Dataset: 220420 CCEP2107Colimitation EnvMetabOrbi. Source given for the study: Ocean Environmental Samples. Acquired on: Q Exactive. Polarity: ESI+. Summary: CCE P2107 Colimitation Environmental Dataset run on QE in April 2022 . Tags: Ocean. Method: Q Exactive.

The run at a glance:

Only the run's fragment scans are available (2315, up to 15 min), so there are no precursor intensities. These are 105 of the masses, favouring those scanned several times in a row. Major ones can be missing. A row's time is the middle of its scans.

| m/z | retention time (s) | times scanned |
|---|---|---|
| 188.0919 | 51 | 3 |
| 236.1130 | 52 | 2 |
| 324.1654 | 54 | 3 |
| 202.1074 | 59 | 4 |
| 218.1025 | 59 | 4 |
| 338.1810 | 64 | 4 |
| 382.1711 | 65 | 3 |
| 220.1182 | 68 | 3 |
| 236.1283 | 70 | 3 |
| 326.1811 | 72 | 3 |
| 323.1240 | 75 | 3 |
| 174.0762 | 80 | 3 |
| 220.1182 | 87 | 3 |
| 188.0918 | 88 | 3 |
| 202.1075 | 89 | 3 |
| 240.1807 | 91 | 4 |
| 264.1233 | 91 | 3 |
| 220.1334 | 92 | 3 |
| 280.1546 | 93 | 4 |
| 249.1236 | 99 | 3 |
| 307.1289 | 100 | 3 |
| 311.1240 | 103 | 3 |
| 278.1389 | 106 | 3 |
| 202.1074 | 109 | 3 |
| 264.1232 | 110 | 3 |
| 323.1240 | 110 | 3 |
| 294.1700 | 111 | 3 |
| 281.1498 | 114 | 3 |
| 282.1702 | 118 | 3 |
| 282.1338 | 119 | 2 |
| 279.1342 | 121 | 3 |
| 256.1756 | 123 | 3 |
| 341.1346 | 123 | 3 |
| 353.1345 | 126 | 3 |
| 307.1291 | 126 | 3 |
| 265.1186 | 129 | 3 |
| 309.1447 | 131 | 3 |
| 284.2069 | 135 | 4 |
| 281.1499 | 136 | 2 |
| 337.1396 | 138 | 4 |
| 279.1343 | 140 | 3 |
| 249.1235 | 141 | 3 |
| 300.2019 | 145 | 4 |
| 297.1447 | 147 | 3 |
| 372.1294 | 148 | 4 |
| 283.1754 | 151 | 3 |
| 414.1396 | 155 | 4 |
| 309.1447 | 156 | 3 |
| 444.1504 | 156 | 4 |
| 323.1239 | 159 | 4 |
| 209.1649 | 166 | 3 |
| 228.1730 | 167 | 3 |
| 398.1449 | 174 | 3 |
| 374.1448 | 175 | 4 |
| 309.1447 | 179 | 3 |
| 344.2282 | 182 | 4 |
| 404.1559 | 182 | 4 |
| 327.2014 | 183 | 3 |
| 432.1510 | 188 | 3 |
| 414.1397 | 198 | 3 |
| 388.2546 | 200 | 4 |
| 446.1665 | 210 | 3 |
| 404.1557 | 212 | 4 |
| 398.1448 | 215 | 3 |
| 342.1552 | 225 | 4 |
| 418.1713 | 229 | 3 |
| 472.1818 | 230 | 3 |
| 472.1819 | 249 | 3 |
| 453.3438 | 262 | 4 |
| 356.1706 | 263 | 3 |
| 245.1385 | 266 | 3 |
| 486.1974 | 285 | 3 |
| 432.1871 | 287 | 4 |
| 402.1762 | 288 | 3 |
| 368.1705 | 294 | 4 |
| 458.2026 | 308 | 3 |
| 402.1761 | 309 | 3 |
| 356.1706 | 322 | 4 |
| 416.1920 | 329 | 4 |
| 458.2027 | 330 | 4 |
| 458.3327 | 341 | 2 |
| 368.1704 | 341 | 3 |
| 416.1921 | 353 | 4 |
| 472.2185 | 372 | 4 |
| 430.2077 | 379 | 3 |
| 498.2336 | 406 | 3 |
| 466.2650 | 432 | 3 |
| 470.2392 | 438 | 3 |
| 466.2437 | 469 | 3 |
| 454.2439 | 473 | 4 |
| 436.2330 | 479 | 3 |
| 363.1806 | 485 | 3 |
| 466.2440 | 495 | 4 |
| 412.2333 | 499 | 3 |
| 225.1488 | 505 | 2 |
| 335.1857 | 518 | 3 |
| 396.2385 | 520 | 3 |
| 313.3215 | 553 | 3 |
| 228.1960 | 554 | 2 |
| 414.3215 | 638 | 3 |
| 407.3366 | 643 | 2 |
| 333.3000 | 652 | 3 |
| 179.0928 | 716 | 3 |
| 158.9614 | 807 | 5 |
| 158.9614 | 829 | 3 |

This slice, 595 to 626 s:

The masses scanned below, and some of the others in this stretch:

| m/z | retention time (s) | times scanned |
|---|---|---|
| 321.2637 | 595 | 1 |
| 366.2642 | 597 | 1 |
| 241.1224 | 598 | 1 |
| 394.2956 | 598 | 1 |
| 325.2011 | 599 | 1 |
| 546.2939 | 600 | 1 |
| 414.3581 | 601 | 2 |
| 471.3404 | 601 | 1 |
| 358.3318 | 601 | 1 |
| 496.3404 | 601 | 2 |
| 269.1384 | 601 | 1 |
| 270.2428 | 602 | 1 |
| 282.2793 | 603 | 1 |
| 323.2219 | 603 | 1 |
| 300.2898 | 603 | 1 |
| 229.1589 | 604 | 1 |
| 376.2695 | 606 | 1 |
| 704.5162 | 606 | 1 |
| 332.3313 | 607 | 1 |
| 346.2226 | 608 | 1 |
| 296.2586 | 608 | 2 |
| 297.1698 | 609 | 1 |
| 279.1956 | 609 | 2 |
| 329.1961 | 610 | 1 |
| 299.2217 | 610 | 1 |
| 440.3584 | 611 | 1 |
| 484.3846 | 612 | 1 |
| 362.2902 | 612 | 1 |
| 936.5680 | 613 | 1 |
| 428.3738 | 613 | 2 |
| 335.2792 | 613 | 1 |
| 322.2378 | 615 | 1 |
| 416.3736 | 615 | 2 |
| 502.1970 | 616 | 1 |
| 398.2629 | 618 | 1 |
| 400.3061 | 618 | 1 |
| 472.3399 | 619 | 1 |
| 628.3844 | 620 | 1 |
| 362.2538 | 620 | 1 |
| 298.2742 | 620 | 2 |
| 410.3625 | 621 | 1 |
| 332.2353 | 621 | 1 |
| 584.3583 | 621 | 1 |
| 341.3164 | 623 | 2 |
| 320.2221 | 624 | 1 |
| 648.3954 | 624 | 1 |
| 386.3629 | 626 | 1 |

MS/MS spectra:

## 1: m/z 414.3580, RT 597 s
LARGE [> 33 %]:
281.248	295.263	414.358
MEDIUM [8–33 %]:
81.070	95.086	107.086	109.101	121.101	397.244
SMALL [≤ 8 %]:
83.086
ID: Best ion formula, uncertain: C24H48NO4+. Confidence 0.84.
Peaks:
  81.070 = C6H9+
  83.086 = C6H11+
  95.086 = C7H11+
  107.086 = C8H11+
  109.101 = C8H13+
  121.101 = C9H13+
  281.248 = C18H33O2+
  295.263 = C19H35O2+
  414.358 = C24H48NO4+ precursor

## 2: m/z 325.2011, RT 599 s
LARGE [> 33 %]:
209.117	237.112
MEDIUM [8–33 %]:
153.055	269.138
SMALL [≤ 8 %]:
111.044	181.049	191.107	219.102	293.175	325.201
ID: Best ion formula, uncertain: C18H29O5+. Confidence 0.84.
Peaks:
  111.044 = C6H7O2+
  153.055 = C8H9O3+
  181.049 = C9H9O4+
  191.107 = C12H15O2+
  209.117 = C12H17O3+
  237.112 = C13H17O4+
  269.138 = C14H21O5+
  293.175 = C17H25O4+
  325.201 = C18H29O5+ precursor

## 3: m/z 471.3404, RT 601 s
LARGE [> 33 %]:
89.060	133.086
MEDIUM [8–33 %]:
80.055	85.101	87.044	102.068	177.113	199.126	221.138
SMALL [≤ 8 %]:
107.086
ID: Low-mass fragments fit 133.086 C6H13O3+, 107.086 C8H11+, 89.060 C4H9O2+, 87.044 C4H7O2+, 85.101 C6H13+. Commonly read as 133.086 (polyethylene glycol unit), 89.060 (polyethylene glycol unit), though other structures fit. Formula: undetermined. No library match.

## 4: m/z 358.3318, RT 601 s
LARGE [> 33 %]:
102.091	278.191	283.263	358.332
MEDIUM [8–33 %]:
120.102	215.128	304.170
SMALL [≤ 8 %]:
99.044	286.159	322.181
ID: Composition C21H44NO3+; not identified further. Confidence 1.00.
Peaks:
  99.044 = C5H7O2+
  283.263 = C18H35O2+
  358.332 = C21H44NO3+ precursor

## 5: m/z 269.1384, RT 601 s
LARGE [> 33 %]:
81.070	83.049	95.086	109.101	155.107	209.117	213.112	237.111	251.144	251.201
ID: Ion C14H21O5+, likely [M+H]+ of C14H20O5; structure open. Confidence 0.93.
Peaks:
  81.070 = C6H9+
  83.049 = C5H7O+
  95.086 = C7H11+
  109.101 = C8H13+
  155.107 = C9H15O2+
  209.117 = C12H17O3+
  213.112 = C11H17O4+

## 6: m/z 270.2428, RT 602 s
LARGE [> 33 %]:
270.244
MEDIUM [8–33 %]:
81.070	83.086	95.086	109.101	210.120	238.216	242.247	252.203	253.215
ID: Composition C16H32NO2+; not identified further. Confidence 1.00.
Peaks:
  81.070 = C6H9+
  83.086 = C6H11+
  95.086 = C7H11+
  109.101 = C8H13+
  238.216 = C15H28NO+
  242.247 = C15H32NO+
  270.244 = C16H32NO2+ precursor

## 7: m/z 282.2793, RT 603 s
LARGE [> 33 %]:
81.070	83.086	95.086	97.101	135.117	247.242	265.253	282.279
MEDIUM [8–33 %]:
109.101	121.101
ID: Composition C18H36NO+; not identified further. Confidence 1.00. Likely class: Fatty Acyls.
Peaks:
  81.070 = C6H9+
  83.086 = C6H11+
  95.086 = C7H11+
  97.101 = C7H13+
  109.101 = C8H13+
  121.101 = C9H13+
  135.117 = C10H15+
  247.242 = C18H31+
  265.253 = C18H33O+
  282.279 = C18H36NO+ precursor

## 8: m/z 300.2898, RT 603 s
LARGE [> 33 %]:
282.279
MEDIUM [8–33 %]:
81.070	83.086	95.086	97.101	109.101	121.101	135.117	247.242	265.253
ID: Composition C18H38NO2+; not identified further. Confidence 1.00.
Peaks:
  81.070 = C6H9+
  83.086 = C6H11+
  95.086 = C7H11+
  97.101 = C7H13+
  109.101 = C8H13+
  121.101 = C9H13+
  135.117 = C10H15+
  247.242 = C18H31+
  265.253 = C18H33O+
  282.279 = C18H36NO+

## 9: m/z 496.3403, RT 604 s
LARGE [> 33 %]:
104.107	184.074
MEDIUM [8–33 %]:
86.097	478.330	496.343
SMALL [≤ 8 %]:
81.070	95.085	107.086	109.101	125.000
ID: lysophosphatidylcholine; LPC 16:0; C24H50NO7P; [M+H]+. The spectrum gives chain length, not branching or attachment site.
Peaks:
  81.070 = C6H9+
  86.097 = C5H12N+
  95.085 = C7H11+
  104.107 = C5H14NO+
  107.086 = C8H11+
  109.101 = C8H13+
  125.000 = C2H6O4P+
  184.074 = C5H15NO4P+
  478.330 = C24H49NO6P+
  496.343 = C24H51NO7P+ precursor

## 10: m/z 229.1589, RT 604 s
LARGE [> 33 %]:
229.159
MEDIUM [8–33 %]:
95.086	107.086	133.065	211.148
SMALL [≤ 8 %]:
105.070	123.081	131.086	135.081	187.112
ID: Composition C16H21O+; not identified further. Confidence 0.99.
Peaks:
  95.086 = C7H11+
  105.070 = C8H9+
  107.086 = C8H11+
  123.081 = C8H11O+
  131.086 = C10H11+
  133.065 = C9H9O+
  135.081 = C9H11O+
  187.112 = C13H15O+
  211.148 = C16H19+
  229.159 = C16H21O+ precursor

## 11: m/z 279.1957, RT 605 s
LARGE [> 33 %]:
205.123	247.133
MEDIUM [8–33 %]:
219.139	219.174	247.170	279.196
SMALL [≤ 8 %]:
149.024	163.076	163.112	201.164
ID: Composition C17H27O3+; not identified further. Confidence 1.00.
Peaks:
  163.076 = C10H11O2+
  163.112 = C11H15O+
  201.164 = C15H21+
  205.123 = C13H17O2+
  219.139 = C14H19O2+
  219.174 = C15H23O+
  247.170 = C16H23O2+
  279.196 = C17H27O3+ precursor

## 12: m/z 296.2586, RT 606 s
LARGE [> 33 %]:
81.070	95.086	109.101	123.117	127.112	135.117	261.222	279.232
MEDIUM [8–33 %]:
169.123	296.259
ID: Composition C18H34NO2+; not identified further. Confidence 1.00. Likely class: Fatty Acyls.
Peaks:
  81.070 = C6H9+
  95.086 = C7H11+
  109.101 = C8H13+
  123.117 = C9H15+
  127.112 = C8H15O+
  135.117 = C10H15+
  169.123 = C10H17O2+
  261.222 = C18H29O+
  279.232 = C18H31O2+
  296.259 = C18H34NO2+ precursor

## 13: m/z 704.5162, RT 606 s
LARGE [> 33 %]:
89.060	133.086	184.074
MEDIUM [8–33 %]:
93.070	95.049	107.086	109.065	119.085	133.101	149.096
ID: Low-mass fragments fit 149.096 C10H13O+, 133.101 C10H13+, 133.086 C6H13O3+, 119.085 C9H11+, 109.065 C7H9O+, 107.086 C8H11+, 95.049 C6H7O+, 93.070 C7H9+, 89.060 C4H9O2+. Commonly read as 133.086 (polyethylene glycol unit), 89.060 (polyethylene glycol unit), though other structures fit. Formula: undetermined. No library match.

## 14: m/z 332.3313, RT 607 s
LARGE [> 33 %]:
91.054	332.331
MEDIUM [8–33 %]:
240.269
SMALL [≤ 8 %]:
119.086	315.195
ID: Composition C23H42N+; not identified further. Confidence 1.00. Likely class: Benzene and substituted derivatives.
Peaks:
  91.054 = C7H7+
  240.269 = C16H34N+
  332.331 = C23H42N+ precursor

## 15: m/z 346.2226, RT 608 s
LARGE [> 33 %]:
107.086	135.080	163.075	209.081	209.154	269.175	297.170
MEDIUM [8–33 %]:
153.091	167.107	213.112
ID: Ion C17H32NO6+, likely [M+NH4]+ of C17H28O6; structure open. Confidence 0.99.
Peaks:
  107.086 = C8H11+
  135.080 = C9H11O+
  153.091 = C9H13O2+
  163.075 = C10H11O2+
  167.107 = C10H15O2+
  209.154 = C13H21O2+
  213.112 = C11H17O4+
  269.175 = C15H25O4+
  297.170 = C16H25O5+

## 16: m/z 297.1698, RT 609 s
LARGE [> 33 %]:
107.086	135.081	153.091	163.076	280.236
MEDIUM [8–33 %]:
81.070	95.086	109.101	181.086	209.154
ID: Composition C16H25O5+; not identified further. Confidence 0.99.
Peaks:
  81.070 = C6H9+
  95.086 = C7H11+
  107.086 = C8H11+
  109.101 = C8H13+
  135.081 = C9H11O+
  153.091 = C9H13O2+
  163.076 = C10H11O2+
  181.086 = C10H13O3+
  209.154 = C13H21O2+

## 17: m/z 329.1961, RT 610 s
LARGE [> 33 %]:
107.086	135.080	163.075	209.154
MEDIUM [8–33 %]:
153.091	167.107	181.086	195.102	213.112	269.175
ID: Elutes with scan 15, and together they fit one molecule, C17H28O6, as [M+NH4]+ there and [M+H]+ here. So this ion is probably C17H29O6+.
Peaks:
  107.086 = C8H11+
  135.080 = C9H11O+
  153.091 = C9H13O2+
  163.075 = C10H11O2+
  167.107 = C10H15O2+
  181.086 = C10H13O3+
  195.102 = C11H15O3+
  209.154 = C13H21O2+
  213.112 = C11H17O4+
  269.175 = C15H25O4+

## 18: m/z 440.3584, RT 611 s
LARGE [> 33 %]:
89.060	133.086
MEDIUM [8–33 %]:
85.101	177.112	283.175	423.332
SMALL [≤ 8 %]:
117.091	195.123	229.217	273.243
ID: Ion C22H50NO7+, likely [M+NH4]+ of C22H46O7; structure open. Confidence 1.00. Likely class: Organooxygen compounds.
Peaks:
  85.101 = C6H13+
  89.060 = C4H9O2+
  133.086 = C6H13O3+
  177.112 = C8H17O4+
  229.217 = C14H29O2+
  283.175 = C12H27O7+
  423.332 = C22H47O7+
Possible structures for C22H46O7 [M+NH4]+ (probability):
  CCCCCCCCCCOCCOCCOCCOCCOCCOCCO (0.45)
  CC(C)CCCCCCCOCCOCCOCCOCCOCCOCCO (0.06)
  none of these (0.49)

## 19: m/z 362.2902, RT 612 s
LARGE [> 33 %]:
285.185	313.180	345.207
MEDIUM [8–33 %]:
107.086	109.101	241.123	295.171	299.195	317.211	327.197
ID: Best ion formula, uncertain: C19H40NO5+. Another ion of the same compound would help confirm this.

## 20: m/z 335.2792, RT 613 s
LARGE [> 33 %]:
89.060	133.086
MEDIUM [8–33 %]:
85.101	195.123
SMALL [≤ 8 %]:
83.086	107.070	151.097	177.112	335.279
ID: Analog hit: Tetraethyleneglycol monobutyl ether | CCCCOCCOCCOCCOCCO | [M+H]+ | delta +84.0939 | +C6H12. Ion C18H39O5+, neutral C18H38O5. Treat the relationship as a lead only.
Peaks:
  83.086 = C6H11+
  107.070 = C4H11O3+
  151.097 = C6H15O4+
  195.123 = C8H19O5+
  335.279 = C18H39O5+ precursor

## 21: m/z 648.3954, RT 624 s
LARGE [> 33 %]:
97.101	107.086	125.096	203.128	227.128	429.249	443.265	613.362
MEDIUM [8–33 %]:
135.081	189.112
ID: Ion C32H58NO12+, likely [M+NH4]+ of C32H54O12; structure open. Confidence 0.95.
Peaks:
  97.101 = C7H13+
  107.086 = C8H11+
  125.096 = C8H13O+
  135.081 = C9H11O+
  189.112 = C9H17O4+
  203.128 = C10H19O4+
  227.128 = C12H19O4+
  429.249 = C22H37O8+
  443.265 = C23H39O8+

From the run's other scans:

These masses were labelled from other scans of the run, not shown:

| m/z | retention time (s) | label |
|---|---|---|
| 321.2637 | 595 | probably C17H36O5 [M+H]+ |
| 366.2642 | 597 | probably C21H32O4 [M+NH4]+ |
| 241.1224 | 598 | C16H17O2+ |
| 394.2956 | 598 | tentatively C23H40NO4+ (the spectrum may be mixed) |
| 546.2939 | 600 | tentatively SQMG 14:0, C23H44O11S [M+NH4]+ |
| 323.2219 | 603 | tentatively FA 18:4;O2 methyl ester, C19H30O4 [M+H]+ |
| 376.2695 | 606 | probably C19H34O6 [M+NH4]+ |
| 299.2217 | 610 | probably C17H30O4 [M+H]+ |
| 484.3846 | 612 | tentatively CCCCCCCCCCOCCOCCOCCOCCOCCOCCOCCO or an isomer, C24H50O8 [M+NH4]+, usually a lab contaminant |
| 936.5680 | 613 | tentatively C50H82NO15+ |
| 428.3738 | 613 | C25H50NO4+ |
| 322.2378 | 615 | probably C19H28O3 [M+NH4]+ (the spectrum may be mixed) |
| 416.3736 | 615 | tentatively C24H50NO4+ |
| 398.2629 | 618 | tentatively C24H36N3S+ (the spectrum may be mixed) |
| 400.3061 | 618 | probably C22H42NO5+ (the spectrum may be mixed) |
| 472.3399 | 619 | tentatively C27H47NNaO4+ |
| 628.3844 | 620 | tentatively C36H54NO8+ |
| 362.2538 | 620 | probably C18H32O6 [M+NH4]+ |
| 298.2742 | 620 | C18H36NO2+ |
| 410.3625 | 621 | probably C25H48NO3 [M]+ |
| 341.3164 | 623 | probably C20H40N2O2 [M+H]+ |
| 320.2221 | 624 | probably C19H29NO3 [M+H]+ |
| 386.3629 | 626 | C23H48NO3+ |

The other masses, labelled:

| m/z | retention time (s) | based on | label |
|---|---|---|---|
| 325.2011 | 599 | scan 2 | tentatively C18H29O5+ |
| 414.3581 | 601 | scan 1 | tentatively C24H48NO4+ |
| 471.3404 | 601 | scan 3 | not assigned |
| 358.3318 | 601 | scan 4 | C21H44NO3+ |
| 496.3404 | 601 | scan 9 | LPC 16:0, C24H50NO7P [M+H]+ |
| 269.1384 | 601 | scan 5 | probably C14H20O5 [M+H]+ |
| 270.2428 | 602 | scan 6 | C16H32NO2+ |
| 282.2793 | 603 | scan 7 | C18H36NO+ |
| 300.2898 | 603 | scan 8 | C18H38NO2+ |
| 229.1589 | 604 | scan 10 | C16H21O+ |
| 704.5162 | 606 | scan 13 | not assigned |
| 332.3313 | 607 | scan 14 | C23H42N+ |
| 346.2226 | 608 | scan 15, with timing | probably [M+NH4]+ of the molecule that gives 329.1961 (C17H28O6) |
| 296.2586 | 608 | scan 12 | C18H34NO2+ |
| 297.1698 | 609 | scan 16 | C16H25O5+ |
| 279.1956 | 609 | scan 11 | C17H27O3+ |
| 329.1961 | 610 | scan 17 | probably C17H28O6 [M+H]+ |
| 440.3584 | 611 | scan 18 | probably C22H46O7 [M+NH4]+ |
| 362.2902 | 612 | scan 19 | tentatively C19H40NO5+ |
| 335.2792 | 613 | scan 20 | probably C18H38O5 [M+H]+ |
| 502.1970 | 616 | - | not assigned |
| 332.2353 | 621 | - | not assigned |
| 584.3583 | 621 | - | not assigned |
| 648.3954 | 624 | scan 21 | probably C32H54O12 [M+NH4]+ |

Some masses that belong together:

- At 610 s, 2 masses probably come from one molecule, C17H28O6: 329.1961 [M+H]+ and 346.2226 [M+NH4]+.